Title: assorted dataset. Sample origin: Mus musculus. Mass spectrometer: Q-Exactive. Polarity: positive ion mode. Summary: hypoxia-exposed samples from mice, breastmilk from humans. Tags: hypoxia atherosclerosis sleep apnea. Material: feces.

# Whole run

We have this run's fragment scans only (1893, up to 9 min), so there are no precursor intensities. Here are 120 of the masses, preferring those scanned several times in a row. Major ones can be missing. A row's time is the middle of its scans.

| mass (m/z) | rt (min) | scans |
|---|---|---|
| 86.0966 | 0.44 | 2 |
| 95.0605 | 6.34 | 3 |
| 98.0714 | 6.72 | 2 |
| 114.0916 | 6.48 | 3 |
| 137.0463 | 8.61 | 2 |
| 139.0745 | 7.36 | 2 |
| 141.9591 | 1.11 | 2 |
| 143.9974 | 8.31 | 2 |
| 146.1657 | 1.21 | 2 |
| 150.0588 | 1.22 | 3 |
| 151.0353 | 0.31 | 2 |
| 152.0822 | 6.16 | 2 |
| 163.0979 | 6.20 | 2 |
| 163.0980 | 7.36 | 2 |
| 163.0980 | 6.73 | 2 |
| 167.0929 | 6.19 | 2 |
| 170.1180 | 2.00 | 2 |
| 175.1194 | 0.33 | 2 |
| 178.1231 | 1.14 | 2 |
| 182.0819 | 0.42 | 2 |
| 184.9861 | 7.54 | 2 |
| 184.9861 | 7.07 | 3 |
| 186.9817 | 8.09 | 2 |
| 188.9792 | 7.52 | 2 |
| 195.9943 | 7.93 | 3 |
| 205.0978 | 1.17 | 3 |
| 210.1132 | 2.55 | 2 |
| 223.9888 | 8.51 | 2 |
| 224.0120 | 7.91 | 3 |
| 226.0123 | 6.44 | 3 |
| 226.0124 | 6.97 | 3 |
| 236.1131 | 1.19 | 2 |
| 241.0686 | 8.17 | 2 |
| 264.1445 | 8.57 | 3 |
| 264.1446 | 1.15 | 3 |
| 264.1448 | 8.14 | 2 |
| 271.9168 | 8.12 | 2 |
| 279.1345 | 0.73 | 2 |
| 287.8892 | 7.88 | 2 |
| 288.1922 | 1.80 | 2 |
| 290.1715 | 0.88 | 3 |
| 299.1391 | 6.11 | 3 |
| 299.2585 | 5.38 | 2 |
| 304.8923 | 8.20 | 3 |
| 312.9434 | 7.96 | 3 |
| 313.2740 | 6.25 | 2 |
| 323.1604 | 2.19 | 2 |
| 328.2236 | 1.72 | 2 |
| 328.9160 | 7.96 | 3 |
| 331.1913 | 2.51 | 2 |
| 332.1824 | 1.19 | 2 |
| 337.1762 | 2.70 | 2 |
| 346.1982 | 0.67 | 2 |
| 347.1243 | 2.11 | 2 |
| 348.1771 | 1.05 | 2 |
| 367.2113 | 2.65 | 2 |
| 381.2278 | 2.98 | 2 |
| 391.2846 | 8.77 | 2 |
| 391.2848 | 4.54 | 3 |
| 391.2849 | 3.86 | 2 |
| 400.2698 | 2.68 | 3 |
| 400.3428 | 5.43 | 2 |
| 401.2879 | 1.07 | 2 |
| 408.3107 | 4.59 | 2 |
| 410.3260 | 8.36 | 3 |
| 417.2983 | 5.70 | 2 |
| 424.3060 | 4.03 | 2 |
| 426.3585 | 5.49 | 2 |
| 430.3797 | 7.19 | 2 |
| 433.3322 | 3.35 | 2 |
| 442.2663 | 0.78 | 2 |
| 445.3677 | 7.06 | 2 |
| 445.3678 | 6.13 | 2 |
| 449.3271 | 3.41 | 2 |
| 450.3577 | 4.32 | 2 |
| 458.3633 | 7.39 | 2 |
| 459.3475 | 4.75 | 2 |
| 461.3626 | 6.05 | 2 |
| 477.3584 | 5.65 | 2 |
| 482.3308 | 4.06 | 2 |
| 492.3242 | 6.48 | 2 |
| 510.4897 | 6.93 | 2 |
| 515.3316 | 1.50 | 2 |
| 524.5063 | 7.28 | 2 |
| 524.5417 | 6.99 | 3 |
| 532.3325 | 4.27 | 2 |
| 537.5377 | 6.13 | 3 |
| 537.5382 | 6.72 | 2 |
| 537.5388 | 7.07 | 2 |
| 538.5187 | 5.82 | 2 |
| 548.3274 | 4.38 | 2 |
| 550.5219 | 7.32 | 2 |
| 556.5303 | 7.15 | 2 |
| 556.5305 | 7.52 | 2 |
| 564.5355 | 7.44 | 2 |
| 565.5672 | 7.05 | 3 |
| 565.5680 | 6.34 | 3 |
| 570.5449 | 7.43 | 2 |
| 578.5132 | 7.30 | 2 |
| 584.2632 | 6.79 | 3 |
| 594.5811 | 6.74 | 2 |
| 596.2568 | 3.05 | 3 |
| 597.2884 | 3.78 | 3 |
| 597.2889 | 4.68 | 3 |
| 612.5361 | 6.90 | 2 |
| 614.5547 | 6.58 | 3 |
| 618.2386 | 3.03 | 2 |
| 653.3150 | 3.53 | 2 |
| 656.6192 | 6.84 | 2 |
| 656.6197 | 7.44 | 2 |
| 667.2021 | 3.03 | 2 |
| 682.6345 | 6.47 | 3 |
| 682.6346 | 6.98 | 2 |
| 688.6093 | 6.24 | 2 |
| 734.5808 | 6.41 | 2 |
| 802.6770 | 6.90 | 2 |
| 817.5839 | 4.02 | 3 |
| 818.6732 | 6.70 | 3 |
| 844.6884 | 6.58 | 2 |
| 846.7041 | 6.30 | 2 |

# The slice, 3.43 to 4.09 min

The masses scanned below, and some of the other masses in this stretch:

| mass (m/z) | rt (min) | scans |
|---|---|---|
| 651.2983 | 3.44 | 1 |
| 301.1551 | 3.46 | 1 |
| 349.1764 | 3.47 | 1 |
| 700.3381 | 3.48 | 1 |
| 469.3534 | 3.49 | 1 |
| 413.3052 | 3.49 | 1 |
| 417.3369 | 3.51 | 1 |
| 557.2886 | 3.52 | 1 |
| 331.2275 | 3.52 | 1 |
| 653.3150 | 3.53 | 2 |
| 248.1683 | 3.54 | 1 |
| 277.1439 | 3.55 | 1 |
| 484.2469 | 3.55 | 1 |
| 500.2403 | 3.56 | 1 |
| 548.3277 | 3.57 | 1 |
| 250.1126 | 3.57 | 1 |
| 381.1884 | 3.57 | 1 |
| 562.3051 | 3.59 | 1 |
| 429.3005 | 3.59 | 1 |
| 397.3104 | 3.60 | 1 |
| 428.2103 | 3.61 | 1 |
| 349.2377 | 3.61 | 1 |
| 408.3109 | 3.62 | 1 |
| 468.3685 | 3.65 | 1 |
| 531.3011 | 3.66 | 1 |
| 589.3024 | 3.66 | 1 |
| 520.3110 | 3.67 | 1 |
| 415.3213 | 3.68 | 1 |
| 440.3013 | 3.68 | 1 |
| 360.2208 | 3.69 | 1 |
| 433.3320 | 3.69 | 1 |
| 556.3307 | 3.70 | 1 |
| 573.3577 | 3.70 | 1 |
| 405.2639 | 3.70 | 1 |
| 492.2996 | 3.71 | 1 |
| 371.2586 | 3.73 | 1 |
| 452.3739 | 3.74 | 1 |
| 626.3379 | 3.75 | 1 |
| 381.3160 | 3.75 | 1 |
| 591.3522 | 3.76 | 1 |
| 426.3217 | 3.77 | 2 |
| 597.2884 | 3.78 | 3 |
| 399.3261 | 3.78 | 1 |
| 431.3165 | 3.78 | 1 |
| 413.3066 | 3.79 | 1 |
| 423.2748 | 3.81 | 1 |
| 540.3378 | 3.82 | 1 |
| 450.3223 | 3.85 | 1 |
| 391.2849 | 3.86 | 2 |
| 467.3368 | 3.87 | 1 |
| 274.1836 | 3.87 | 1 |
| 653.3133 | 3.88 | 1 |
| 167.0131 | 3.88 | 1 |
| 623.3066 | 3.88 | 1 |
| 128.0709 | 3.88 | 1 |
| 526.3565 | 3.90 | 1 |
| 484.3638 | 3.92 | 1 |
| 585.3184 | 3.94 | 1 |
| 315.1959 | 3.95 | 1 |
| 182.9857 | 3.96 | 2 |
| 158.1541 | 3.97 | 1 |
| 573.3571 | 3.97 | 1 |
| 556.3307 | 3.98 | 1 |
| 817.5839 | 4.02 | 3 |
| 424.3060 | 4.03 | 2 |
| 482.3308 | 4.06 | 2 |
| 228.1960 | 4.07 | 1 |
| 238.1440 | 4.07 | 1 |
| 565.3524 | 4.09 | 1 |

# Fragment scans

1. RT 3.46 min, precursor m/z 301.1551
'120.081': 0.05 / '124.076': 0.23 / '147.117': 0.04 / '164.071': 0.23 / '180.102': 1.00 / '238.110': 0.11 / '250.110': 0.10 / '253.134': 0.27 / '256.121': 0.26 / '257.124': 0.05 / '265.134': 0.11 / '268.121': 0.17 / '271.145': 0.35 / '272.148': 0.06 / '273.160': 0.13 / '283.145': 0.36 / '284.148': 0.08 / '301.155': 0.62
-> C17H21N2O3+; most likely C17H20N2O3 as [M+H]+. No structure assigned.
Fragment ions: 120.081 C8H10N+ | 124.076 C7H10NO+ | 147.117 C11H15+ | 164.071 C9H10NO2+ | 180.102 C10H14NO2+ | 238.110 C15H14N2O+• | 250.110 C16H14N2O+• | 253.134 C16H17N2O+ | 256.121 C15H16N2O2+• | 265.134 C17H17N2O+ | 268.121 C16H16N2O2+• | 271.145 C16H19N2O2+ | 273.160 C16H21N2O2+ | 283.145 C17H19N2O2+ | 301.155 C17H21N2O3+ (precursor)
Chance of each structure for C17H20N2O3 [M+H]+: CCc1c(C2COCc3c2[nH]c(C=O)c3C)[nH]c(C=O)c1C, p=7% | C=CC1=C(C)C(=O)NC1=Cc1[nH]c(C)c(CCC(=O)O)c1C, p=7% | not listed, p=86%

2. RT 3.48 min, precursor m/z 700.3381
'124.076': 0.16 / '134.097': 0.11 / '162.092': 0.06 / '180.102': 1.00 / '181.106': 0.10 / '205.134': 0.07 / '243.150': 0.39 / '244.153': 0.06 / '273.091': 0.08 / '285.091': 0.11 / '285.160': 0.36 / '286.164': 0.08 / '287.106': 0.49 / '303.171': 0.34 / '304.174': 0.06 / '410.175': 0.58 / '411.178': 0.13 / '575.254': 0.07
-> C35H50N5O8S+; most likely C35H49N5O8S as [M+H]+. No structure assigned. Class: Tetrapyrroles and derivatives.
Fragment ions: 124.076 C7H10NO+ | 134.097 C9H12N+ | 162.092 C10H12NO+ | 180.102 C10H14NO2+ | 205.134 C12H17N2O+ | 243.150 C15H19N2O+ | 303.171 C17H23N2O3+ | 410.175 C19H28N3O5S+ | 575.254 C28H39N4O7S+
Chance of each structure for C35H49N5O8S [M+H]+: CCC1=C(C)C(Cc2[nH]c(Cc3[nH]c(CC4NC(=O)C(C)=C4CC)c(C)c3CCC(=O)O)c(CCC(=O)NCCS(=O)(=O)O)c2C)NC1=O (in silico), p=6% | CCC1=C(C)C(Cc2[nH]c(Cc3[nH]c(CC4NC(=O)C(C)=C4CC)c(C)c3CCC(=O)NCCS(=O)(=O)O)c(CCC(=O)O)c2C)NC1=O (in silico), p=5% | not listed, p=89%

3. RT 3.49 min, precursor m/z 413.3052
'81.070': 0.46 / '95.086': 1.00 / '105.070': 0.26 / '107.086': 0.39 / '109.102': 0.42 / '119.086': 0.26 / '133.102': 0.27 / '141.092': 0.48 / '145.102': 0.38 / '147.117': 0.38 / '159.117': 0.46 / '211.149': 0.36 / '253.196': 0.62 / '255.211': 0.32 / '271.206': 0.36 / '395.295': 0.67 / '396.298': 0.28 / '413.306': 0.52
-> Composition C27H41O3+; not identified further. Class: Steroids and steroid derivatives.
Fragment ions: 81.070 C6H9+ | 95.086 C7H11+ | 105.070 C8H9+ | 107.086 C8H11+ | 109.102 C8H13+ | 119.086 C9H11+ | 133.102 C10H13+ | 141.092 C8H13O2+ | 145.102 C11H13+ | 147.117 C11H15+ | 159.117 C12H15+ | 211.149 C16H19+ | 253.196 C19H25+ | 255.211 C19H27+ | 271.206 C19H27O+ | 395.295 C27H39O2+ | 413.306 C27H41O3+ (precursor)

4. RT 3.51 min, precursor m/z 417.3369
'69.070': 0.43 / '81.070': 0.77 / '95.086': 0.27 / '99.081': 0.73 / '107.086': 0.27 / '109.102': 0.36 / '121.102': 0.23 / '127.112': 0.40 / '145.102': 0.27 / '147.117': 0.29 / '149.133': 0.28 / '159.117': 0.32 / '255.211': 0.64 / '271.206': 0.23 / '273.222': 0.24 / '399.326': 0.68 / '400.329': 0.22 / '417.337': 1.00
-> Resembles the [M+H]+ spectrum of 24-oxocholesterol (LMST01010133) (CC(C)C(=O)CCC(C)C1CCC2C3CC=C4CC(O)CCC4(C)C3CCC12C, m/z 401.3414); the precursor differs by +O. Formula C27H44O3, [M+H]+. Treat the relationship as a lead only.
Fragment ions: 69.070 C5H9+ | 81.070 C6H9+ | 95.086 C7H11+ | 107.086 C8H11+ | 109.102 C8H13+ | 121.102 C9H13+ | 127.112 C8H15O+ | 145.102 C11H13+ | 147.117 C11H15+ | 149.133 C11H17+ | 159.117 C12H15+ | 255.211 C19H27+ | 271.206 C19H27O+ | 273.222 C19H29O+ | 399.326 C27H43O2+ | 417.337 C27H45O3+ (precursor)

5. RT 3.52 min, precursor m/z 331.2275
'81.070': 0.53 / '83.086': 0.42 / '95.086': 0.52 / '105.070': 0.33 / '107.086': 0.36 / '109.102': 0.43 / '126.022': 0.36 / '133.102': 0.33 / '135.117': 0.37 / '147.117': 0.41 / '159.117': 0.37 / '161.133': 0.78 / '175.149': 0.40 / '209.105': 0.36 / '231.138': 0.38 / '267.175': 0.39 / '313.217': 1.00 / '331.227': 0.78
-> Composition C21H31O3+; not identified further.
Fragment ions: 81.070 C6H9+ | 83.086 C6H11+ | 95.086 C7H11+ | 105.070 C8H9+ | 107.086 C8H11+ | 109.102 C8H13+ | 133.102 C10H13+ | 135.117 C10H15+ | 147.117 C11H15+ | 159.117 C12H15+ | 161.133 C12H17+ | 175.149 C13H19+ | 231.138 C15H19O2+ | 267.175 C19H23O+ | 313.217 C21H29O2+ | 331.227 C21H31O3+ (precursor)

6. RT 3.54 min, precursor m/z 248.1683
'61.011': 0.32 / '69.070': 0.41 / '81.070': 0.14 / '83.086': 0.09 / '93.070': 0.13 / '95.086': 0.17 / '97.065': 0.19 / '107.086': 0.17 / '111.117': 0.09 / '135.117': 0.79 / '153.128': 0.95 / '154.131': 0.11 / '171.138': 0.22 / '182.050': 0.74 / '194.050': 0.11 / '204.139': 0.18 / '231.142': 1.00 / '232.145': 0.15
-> Composition C12H26NO2S+; not identified further.
Fragment ions: 61.011 C2H5S+ | 69.070 C5H9+ | 81.070 C6H9+ | 83.086 C6H11+ | 93.070 C7H9+ | 95.086 C7H11+ | 97.065 C6H9O+ | 107.086 C8H11+ | 111.117 C8H15+ | 135.117 C10H15+ | 153.128 C10H17O+ | 171.138 C10H19O2+ | 231.142 C12H23O2S+

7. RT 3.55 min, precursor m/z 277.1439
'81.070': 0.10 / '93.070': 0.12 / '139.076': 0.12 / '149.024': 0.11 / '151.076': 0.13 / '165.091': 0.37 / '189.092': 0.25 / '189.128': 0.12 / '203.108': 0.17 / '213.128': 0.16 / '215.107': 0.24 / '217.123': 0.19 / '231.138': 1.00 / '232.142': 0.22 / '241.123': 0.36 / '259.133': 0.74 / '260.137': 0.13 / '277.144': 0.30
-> Composition C16H21O4+; not identified further.
Fragment ions: 81.070 C6H9+ | 93.070 C7H9+ | 139.076 C8H11O2+ | 149.024 C8H5O3+ | 151.076 C9H11O2+ | 165.091 C10H13O2+ | 189.092 C12H13O2+ | 189.128 C13H17O+ | 203.108 C13H15O2+ | 213.128 C15H17O+ | 215.107 C14H15O2+ | 217.123 C14H17O2+ | 231.138 C15H19O2+ | 241.123 C16H17O2+ | 259.133 C16H19O3+ | 277.144 C16H21O4+ (precursor)
Chance of each structure: CC1=C(C)C(=O)C(CCC2(C)CCC(=O)O2)=C(C)C1=O as [M+H]+, p=17% | Tocopheronic acid, CC1=C(C)C(=O)C(CCC(C)(O)CCC(=O)O)=C(C)C1=O as [M+H-H2O]+, p=11% | CC(=CCC1=C(C)C(=O)C(C)=C(C)C1=O)CCC(=O)O as [M+H]+, p=9% | not listed, p=63%

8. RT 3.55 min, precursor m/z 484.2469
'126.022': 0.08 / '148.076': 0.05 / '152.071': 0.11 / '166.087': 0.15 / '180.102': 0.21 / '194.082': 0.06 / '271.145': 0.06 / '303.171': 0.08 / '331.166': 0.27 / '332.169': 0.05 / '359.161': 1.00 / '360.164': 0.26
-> C26H34N3O6+; most likely C26H33N3O6 as [M+H]+. No structure assigned. Class: Tetrapyrroles and derivatives.
Fragment ions: 148.076 C9H10NO+ | 152.071 C8H10NO2+ | 166.087 C9H12NO2+ | 180.102 C10H14NO2+ | 194.082 C10H12NO3+ | 271.145 C16H19N2O2+ | 303.171 C17H23N2O3+ | 331.166 C18H23N2O4+ | 359.161 C19H23N2O5+

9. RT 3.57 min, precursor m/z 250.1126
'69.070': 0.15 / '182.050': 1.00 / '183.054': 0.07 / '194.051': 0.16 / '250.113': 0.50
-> Composition C11H16N5S+; not identified further. Class: Imidazopyrimidines.
Fragment ions: 69.070 C5H9+ | 182.050 C6H8N5S+ | 194.051 C7H8N5S+ | 250.113 C11H16N5S+ (precursor)

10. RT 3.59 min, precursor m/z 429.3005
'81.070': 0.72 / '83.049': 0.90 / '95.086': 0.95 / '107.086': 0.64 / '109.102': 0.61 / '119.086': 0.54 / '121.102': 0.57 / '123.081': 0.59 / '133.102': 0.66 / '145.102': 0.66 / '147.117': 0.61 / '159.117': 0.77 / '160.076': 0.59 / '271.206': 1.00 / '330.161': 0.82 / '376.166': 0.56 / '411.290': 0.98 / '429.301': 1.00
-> Composition C27H41O4+; not identified further. Possibly formed in the source.
Fragment ions: 81.070 C6H9+ | 83.049 C5H7O+ | 95.086 C7H11+ | 107.086 C8H11+ | 109.102 C8H13+ | 119.086 C9H11+ | 121.102 C9H13+ | 123.081 C8H11O+ | 133.102 C10H13+ | 145.102 C11H13+ | 147.117 C11H15+ | 159.117 C12H15+ | 271.206 C19H27O+ | 411.290 C27H39O3+ | 429.301 C27H41O4+ (precursor)

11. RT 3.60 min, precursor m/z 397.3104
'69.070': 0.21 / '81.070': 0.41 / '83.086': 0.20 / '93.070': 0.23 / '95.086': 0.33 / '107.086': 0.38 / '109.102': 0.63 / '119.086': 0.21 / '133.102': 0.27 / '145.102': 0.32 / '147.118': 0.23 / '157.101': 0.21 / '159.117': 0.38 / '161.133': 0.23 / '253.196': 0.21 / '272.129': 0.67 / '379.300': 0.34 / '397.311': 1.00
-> Composition C27H41O2+; not identified further. Class: Steroids and steroid derivatives.
Fragment ions: 69.070 C5H9+ | 81.070 C6H9+ | 83.086 C6H11+ | 93.070 C7H9+ | 95.086 C7H11+ | 107.086 C8H11+ | 109.102 C8H13+ | 119.086 C9H11+ | 133.102 C10H13+ | 145.102 C11H13+ | 147.118 C11H15+ | 157.101 C12H13+ | 159.117 C12H15+ | 161.133 C12H17+ | 253.196 C19H25+ | 379.300 C27H39O+ | 397.311 C27H41O2+ (precursor)

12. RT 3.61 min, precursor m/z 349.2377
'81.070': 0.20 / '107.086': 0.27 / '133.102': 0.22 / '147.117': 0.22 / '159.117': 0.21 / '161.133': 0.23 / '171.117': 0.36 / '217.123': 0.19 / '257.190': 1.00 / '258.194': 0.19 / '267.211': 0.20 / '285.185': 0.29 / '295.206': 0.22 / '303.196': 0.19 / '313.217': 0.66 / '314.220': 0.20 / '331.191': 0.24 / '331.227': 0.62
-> Composition C21H33O4+; not identified further.
Fragment ions: 81.070 C6H9+ | 107.086 C8H11+ | 133.102 C10H13+ | 147.117 C11H15+ | 159.117 C12H15+ | 161.133 C12H17+ | 171.117 C13H15+ | 217.123 C14H17O2+ | 257.190 C18H25O+ | 267.211 C20H27+ | 285.185 C19H25O2+ | 295.206 C21H27O+ | 303.196 C19H27O3+ | 313.217 C21H29O2+ | 331.227 C21H31O3+

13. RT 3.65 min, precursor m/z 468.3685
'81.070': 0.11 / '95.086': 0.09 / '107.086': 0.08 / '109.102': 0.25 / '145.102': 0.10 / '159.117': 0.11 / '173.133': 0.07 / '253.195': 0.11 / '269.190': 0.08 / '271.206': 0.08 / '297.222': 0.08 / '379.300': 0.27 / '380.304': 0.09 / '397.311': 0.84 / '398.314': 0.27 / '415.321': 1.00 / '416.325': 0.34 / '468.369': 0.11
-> [M+NH4]+ of C27H46O5: trihydroxycholestanoic acid, CC(CCCC(C)C1CCC2C3C(O)CC4CC(O)CCC4(C)C3CC(O)C12C)C(=O)O, or an isomer much like it. Class: Steroids and steroid derivatives.
Fragment ions: 81.070 C6H9+ | 95.086 C7H11+ | 107.086 C8H11+ | 109.102 C8H13+ | 145.102 C11H13+ | 159.117 C12H15+ | 173.133 C13H17+ | 253.195 C19H25+ | 379.300 C27H39O+ | 397.311 C27H41O2+ | 415.321 C27H43O3+ | 468.369 C27H50NO5+ (precursor)
Chance of each structure for C27H46O5 [M+NH4]+: trihydroxycholestanoic acid, CC(CCCC(C)C1CCC2C3C(O)CC4CC(O)CCC4(C)C3CC(O)C12C)C(=O)O, p=37% | CC(CCCC(C)C1CC(O)C2C3C(O)CC4CC(O)CCC4(C)C3CCC12C)C(=O)O, p=3% | not listed, p=60%

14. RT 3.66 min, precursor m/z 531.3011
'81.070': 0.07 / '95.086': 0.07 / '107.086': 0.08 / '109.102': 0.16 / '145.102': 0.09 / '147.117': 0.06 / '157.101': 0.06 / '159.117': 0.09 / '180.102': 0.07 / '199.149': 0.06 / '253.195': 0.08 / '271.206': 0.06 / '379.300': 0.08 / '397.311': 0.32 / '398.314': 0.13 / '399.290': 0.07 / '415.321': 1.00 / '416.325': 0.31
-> C27H47O8S+; most likely C27H46O8S as [M+H]+. No structure assigned.

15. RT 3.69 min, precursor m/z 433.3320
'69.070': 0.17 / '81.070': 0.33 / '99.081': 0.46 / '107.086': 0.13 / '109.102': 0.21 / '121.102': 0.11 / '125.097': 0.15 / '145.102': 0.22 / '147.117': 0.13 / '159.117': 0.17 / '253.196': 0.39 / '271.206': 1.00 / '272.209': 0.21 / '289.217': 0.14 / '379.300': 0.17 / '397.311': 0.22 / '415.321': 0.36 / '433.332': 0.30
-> Comes out with scan 13, and the two masses fit one molecule, C27H46O5, as [M+NH4]+ there and [M+H-H2O]+ here. The ion is then C27H45O4+.
Fragment ions: 69.070 C5H9+ | 81.070 C6H9+ | 99.081 C6H11O+ | 107.086 C8H11+ | 109.102 C8H13+ | 121.102 C9H13+ | 125.097 C8H13O+ | 145.102 C11H13+ | 147.117 C11H15+ | 159.117 C12H15+ | 271.206 C19H27O+ | 289.217 C19H29O2+ | 379.300 C27H39O+ | 397.311 C27H41O2+ | 415.321 C27H43O3+ | 433.332 C27H45O4+ (precursor)

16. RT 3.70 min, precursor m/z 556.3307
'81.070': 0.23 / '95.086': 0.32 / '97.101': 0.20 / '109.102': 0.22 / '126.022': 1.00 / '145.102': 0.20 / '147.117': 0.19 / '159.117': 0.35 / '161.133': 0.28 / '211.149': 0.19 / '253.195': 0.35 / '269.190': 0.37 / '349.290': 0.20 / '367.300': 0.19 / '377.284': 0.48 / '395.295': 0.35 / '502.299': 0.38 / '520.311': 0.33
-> C29H50NO7S+; most likely C29H49NO7S as [M+H]+. No structure assigned. Class: Steroids and steroid derivatives.
Fragment ions: 81.070 C6H9+ | 95.086 C7H11+ | 97.101 C7H13+ | 109.102 C8H13+ | 126.022 C2H8NO3S+ | 145.102 C11H13+ | 147.117 C11H15+ | 159.117 C12H15+ | 161.133 C12H17+ | 211.149 C16H19+ | 253.195 C19H25+ | 269.190 C19H25O+ | 349.290 C26H37+ | 367.300 C26H39O+ | 377.284 C27H37O+ | 395.295 C27H39O2+ | 502.299 C29H44NO4S+ | 520.311 C29H46NO5S+

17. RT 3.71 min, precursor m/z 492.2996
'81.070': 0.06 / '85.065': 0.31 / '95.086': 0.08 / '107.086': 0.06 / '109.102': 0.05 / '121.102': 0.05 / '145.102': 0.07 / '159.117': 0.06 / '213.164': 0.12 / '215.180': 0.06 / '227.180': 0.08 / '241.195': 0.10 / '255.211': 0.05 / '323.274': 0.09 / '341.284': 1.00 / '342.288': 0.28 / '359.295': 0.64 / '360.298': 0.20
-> C24H46NO7S+; most likely C24H42O7S as [M+NH4]+. No structure assigned.

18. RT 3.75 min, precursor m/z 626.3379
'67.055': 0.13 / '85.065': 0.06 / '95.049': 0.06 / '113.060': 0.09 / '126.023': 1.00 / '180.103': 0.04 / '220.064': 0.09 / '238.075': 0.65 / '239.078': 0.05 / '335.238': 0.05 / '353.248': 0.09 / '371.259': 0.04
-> Low-mass fragments fit 113.060 C6H9O2+, 95.049 C6H7O+, 85.065 C5H9O+, 67.055 C5H7+. Formula: undetermined. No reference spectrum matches.

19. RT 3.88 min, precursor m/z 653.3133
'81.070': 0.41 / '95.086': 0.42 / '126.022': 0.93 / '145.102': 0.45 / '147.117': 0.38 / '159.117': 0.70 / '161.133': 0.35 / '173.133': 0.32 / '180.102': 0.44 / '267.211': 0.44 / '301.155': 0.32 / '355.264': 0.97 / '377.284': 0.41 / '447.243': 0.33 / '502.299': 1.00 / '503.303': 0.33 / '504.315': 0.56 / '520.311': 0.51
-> Low-mass fragments fit 173.133 C13H17+, 161.133 C12H17+, 159.117 C12H15+, 147.117 C11H15+, 145.102 C11H13+, 95.086 C7H11+, 81.070 C6H9+. Formula: undetermined. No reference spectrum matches.

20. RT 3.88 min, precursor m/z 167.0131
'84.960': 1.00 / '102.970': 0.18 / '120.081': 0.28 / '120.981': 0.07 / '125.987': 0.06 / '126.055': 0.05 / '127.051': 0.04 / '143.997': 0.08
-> Reads as calcium adduct ion (CaC5H7N2O2+). A better scan would help confirm this.

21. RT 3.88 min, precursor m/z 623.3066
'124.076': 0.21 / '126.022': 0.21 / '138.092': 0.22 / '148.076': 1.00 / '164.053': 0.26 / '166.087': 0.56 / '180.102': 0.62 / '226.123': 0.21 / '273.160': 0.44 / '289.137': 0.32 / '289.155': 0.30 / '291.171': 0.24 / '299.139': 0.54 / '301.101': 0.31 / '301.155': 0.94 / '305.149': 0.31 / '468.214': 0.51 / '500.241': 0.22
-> Tentative composition C33H43N4O8+.
Fragment ions: 124.076 C7H10NO+ | 138.092 C8H12NO+ | 148.076 C9H10NO+ | 166.087 C9H12NO2+ | 180.102 C10H14NO2+ | 226.123 C15H16NO+ | 273.160 C16H21N2O2+ | 289.137 C7H21N4O8+ | 289.155 C16H21N2O3+ | 291.171 C16H23N2O3+ | 299.139 C17H19N2O3+ | 301.101 C24H13+ | 301.155 C17H21N2O3+ | 305.149 C16H21N2O4+ | 468.214 C25H30N3O6+ | 500.241 C26H34N3O7+

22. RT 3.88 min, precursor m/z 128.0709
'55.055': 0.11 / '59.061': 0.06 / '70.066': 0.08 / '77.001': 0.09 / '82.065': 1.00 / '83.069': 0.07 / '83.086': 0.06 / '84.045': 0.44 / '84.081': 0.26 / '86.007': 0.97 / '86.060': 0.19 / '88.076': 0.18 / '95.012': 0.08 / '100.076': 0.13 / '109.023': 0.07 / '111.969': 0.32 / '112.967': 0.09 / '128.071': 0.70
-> Tentative composition C6H10NO2+.
Fragment ions: 55.055 C4H7+ | 70.066 C4H8N+ | 82.065 C5H8N+ | 84.045 C4H6NO+ | 84.081 C5H10N+ | 86.060 C4H8NO+ | 100.076 C5H10NO+ | 128.071 C6H10NO2+ (precursor)

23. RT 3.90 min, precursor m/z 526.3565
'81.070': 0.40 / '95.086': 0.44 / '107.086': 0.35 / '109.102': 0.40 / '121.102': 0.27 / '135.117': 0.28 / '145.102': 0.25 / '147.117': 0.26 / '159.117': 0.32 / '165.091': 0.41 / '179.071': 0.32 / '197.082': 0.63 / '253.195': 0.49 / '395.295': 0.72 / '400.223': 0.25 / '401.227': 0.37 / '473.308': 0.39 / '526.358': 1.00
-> Tentative composition C29H52NO5S+.
Fragment ions: 81.070 C6H9+ | 95.086 C7H11+ | 107.086 C8H11+ | 109.102 C8H13+ | 121.102 C9H13+ | 135.117 C10H15+ | 145.102 C11H13+ | 147.117 C11H15+ | 159.117 C12H15+ | 165.091 C10H13O2+ | 179.071 C10H11O3+ | 197.082 C10H13O4+ | 253.195 C19H25+ | 395.295 C27H39O2+ | 473.308 C29H45O3S+ | 526.358 C29H52NO5S+ (precursor)

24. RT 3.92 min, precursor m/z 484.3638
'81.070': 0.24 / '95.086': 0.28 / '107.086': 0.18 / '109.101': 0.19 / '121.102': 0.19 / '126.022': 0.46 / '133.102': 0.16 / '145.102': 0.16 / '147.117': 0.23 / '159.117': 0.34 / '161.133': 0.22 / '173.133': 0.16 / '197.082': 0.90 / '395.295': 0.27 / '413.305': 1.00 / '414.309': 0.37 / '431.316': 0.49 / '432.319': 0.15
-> C27H50NO6+; most likely C27H46O6 as [M+NH4]+. No structure assigned. Class: Steroids and steroid derivatives.
Fragment ions: 81.070 C6H9+ | 95.086 C7H11+ | 107.086 C8H11+ | 109.101 C8H13+ | 121.102 C9H13+ | 133.102 C10H13+ | 145.102 C11H13+ | 147.117 C11H15+ | 159.117 C12H15+ | 161.133 C12H17+ | 173.133 C13H17+ | 197.082 C10H13O4+ | 395.295 C27H39O2+ | 413.305 C27H41O3+ | 431.316 C27H43O4+
Chance of each structure for C27H46O6 [M+NH4]+: CC(CCC(O)C(C)C(=O)O)C1CCC2C3C(O)CC4CC(O)CCC4(C)C3CC(O)C12C, p=9% | CC(CCCC(CO)C(=O)O)C1CCC2C3C(O)CC4CC(O)CCC4(C)C3CC(O)C12C, p=8% | CC(CCCC(C)C1CCC2C3C(O)CC4CC(O)CC(O)C4(C)C3CC(O)C12C)C(=O)O, p=3% | not listed, p=80%

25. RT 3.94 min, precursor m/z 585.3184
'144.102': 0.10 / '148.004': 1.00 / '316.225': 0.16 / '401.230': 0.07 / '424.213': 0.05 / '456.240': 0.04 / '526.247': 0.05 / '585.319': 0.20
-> Tentative composition C27H50N2NaO8S+.
Fragment ions: 144.102 C7H14NO2+ | 316.225 C18H31NNaO2+ | 424.213 C20H35NNaO5S+ | 456.240 C21H39NNaO6S+ | 526.247 C24H41NNaO8S+ | 585.319 C27H50N2NaO8S+ (precursor)
Chance of each structure for C27H50N2O8S [M+Na]+: C[N+](C)(C)CC(CC(=O)[O-])OC(=O)CCCCCCCC=CCCCCCCCC(=O)NCCS(=O)(=O)O (in silico), p=15% | not listed, p=85%

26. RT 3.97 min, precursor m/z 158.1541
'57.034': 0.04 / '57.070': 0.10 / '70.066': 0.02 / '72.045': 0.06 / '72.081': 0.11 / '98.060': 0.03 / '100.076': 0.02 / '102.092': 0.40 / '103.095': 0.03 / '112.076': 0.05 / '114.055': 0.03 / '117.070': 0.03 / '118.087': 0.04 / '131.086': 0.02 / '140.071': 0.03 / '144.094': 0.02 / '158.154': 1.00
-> C9H20NO+; most likely C9H19NO as [M+H]+. No structure assigned.
Fragment ions: 57.034 C3H5O+ | 57.070 C4H9+ | 70.066 C4H8N+ | 72.045 C3H6NO+ | 72.081 C4H10N+ | 100.076 C5H10NO+ | 102.092 C5H12NO+ | 158.154 C9H20NO+ (precursor)

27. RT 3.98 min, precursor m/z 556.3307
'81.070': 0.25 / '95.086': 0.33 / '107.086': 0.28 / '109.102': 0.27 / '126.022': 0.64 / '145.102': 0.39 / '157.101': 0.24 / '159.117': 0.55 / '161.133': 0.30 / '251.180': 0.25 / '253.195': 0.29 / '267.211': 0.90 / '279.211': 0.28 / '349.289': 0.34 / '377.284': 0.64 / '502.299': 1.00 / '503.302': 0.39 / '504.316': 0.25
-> C29H50NO7S+; most likely C29H49NO7S as [M+H]+. No structure assigned. Class: Steroids and steroid derivatives.
Fragment ions: 81.070 C6H9+ | 95.086 C7H11+ | 107.086 C8H11+ | 109.102 C8H13+ | 126.022 C2H8NO3S+ | 145.102 C11H13+ | 157.101 C12H13+ | 159.117 C12H15+ | 161.133 C12H17+ | 251.180 C19H23+ | 253.195 C19H25+ | 267.211 C20H27+ | 279.211 C21H27+ | 349.289 C26H37+ | 377.284 C27H37O+ | 502.299 C29H44NO4S+

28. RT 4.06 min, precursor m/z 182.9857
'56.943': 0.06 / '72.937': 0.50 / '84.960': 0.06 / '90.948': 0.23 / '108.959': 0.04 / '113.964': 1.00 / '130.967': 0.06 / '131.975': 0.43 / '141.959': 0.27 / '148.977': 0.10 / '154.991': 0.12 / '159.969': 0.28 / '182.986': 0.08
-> Likely inorganic or metal-containing ion.

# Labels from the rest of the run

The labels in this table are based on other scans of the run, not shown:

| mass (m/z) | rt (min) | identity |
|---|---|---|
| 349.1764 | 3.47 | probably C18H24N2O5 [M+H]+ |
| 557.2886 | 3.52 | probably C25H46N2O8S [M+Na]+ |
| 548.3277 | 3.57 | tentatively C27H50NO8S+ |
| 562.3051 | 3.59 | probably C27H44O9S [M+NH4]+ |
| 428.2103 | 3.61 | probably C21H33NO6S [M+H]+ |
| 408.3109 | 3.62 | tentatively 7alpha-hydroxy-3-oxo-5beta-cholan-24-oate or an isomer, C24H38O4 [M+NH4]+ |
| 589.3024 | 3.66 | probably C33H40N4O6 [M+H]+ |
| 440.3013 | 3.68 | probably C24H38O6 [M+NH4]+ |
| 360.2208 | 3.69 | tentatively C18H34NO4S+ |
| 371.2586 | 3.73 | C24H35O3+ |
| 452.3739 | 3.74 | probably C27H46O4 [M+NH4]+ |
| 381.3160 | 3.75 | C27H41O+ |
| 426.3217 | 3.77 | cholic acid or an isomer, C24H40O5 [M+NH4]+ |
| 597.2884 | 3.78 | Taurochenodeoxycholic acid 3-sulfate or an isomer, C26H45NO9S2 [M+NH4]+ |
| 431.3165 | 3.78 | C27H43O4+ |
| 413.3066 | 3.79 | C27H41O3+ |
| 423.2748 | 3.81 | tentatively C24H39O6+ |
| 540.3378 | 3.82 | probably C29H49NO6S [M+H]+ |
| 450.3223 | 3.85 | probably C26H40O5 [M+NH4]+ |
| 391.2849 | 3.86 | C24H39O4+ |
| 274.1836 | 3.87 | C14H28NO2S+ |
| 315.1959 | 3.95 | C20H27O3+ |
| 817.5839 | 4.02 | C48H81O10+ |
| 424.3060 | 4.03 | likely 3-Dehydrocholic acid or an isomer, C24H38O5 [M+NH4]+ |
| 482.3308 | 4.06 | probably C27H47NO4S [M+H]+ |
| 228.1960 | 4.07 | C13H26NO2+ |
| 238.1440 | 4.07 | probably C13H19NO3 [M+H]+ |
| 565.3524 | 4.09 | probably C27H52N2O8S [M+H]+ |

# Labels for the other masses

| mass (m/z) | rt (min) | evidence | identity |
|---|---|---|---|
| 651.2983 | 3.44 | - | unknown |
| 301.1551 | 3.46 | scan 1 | probably C17H20N2O3 [M+H]+ |
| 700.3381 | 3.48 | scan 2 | probably C35H49N5O8S [M+H]+ |
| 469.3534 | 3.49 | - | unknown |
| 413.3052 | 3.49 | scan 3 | C27H41O3+ |
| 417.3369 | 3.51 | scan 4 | probably C27H44O3 [M+H]+ |
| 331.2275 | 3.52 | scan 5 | C21H31O3+ |
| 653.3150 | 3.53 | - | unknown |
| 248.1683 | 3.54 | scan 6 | C12H26NO2S+ |
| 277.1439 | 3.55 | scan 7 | C16H21O4+ |
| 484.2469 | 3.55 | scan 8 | probably C26H33N3O6 [M+H]+ |
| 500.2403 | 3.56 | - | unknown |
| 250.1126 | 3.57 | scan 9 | C11H16N5S+ |
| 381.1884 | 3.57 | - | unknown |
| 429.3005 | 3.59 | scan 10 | C27H41O4+ |
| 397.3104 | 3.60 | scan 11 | C27H41O2+ |
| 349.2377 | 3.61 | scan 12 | C21H33O4+ |
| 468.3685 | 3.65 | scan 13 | trihydroxycholestanoic acid or an isomer, C27H46O5 [M+NH4]+ |
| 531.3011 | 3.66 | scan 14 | probably C27H46O8S [M+H]+ |
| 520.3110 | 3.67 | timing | probably [M+H-2H2O]+ of the molecule that gives 556.3307 (C29H49NO7S) |
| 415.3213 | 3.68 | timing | probably [M+H-2H2O]+ of the molecule that gives 468.3685 (trihydroxycholestanoic acid or an isomer) |
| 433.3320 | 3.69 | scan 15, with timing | probably [M+H-H2O]+ of the molecule that gives 468.3685 (trihydroxycholestanoic acid or an isomer) |
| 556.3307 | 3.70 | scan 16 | probably C29H49NO7S [M+H]+ |
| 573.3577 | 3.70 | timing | probably [M+NH4]+ of the molecule that gives 556.3307 (C29H49NO7S) |
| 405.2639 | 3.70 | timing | probably [M+H-H2O]+ of the molecule that gives 440.3013 (C24H38O6) |
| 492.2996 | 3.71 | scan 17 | probably C24H42O7S [M+NH4]+ |
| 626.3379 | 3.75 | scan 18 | unknown |
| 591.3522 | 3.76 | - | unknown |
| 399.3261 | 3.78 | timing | probably [M+H-2H2O]+ of the molecule that gives 452.3739 (C27H46O4) |
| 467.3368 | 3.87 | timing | probably [M+H]+ of the molecule that gives 484.3638 (C27H46O6) |
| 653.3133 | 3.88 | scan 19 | unknown |
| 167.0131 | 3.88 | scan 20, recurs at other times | probably a calcium adduct ion (perhaps background, or a peak's tail) |
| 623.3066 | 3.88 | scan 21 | tentatively C33H43N4O8+ |
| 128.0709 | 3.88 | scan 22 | tentatively C6H10NO2+ |
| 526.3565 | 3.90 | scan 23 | tentatively C29H52NO5S+ |
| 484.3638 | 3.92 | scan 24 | probably C27H46O6 [M+NH4]+ |
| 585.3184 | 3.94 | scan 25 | tentatively C27H50N2NaO8S+ |
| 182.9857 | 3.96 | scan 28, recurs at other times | probably an inorganic or metal-containing ion (perhaps background, or a peak's tail) |
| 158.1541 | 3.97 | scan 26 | probably C9H19NO [M+H]+ |
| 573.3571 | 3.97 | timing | probably [M+NH4]+ of the molecule that gives 556.3307 (C29H49NO7S) |
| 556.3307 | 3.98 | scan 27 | probably C29H49NO7S [M+H]+ |

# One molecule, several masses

- At 3.65 min, 3 masses probably come from one molecule, trihydroxycholestanoic acid or an isomer (C27H46O5): 468.3685 [M+NH4]+, 433.3320 [M+H-H2O]+ and 415.3213 [M+H-2H2O]+.
- At 3.68 min, 2 masses probably come from one molecule, C24H38O6: 440.3013 [M+NH4]+ and 405.2639 [M+H-H2O]+.
- At 3.70 min, 3 masses probably come from one molecule, C29H49NO7S: 556.3307 [M+H]+, 573.3577 [M+NH4]+ and 520.3110 [M+H-2H2O]+.
- At 3.74 min, 2 masses probably come from one molecule, C27H46O4: 452.3739 [M+NH4]+ and 399.3261 [M+H-2H2O]+.
- At 3.92 min, 2 masses probably come from one molecule, C27H46O6: 484.3638 [M+NH4]+ and 467.3368 [M+H]+.
- At 3.98 min, 2 masses probably come from one molecule, C29H49NO7S: 556.3307 [M+H]+ and 573.3571 [M+NH4]+.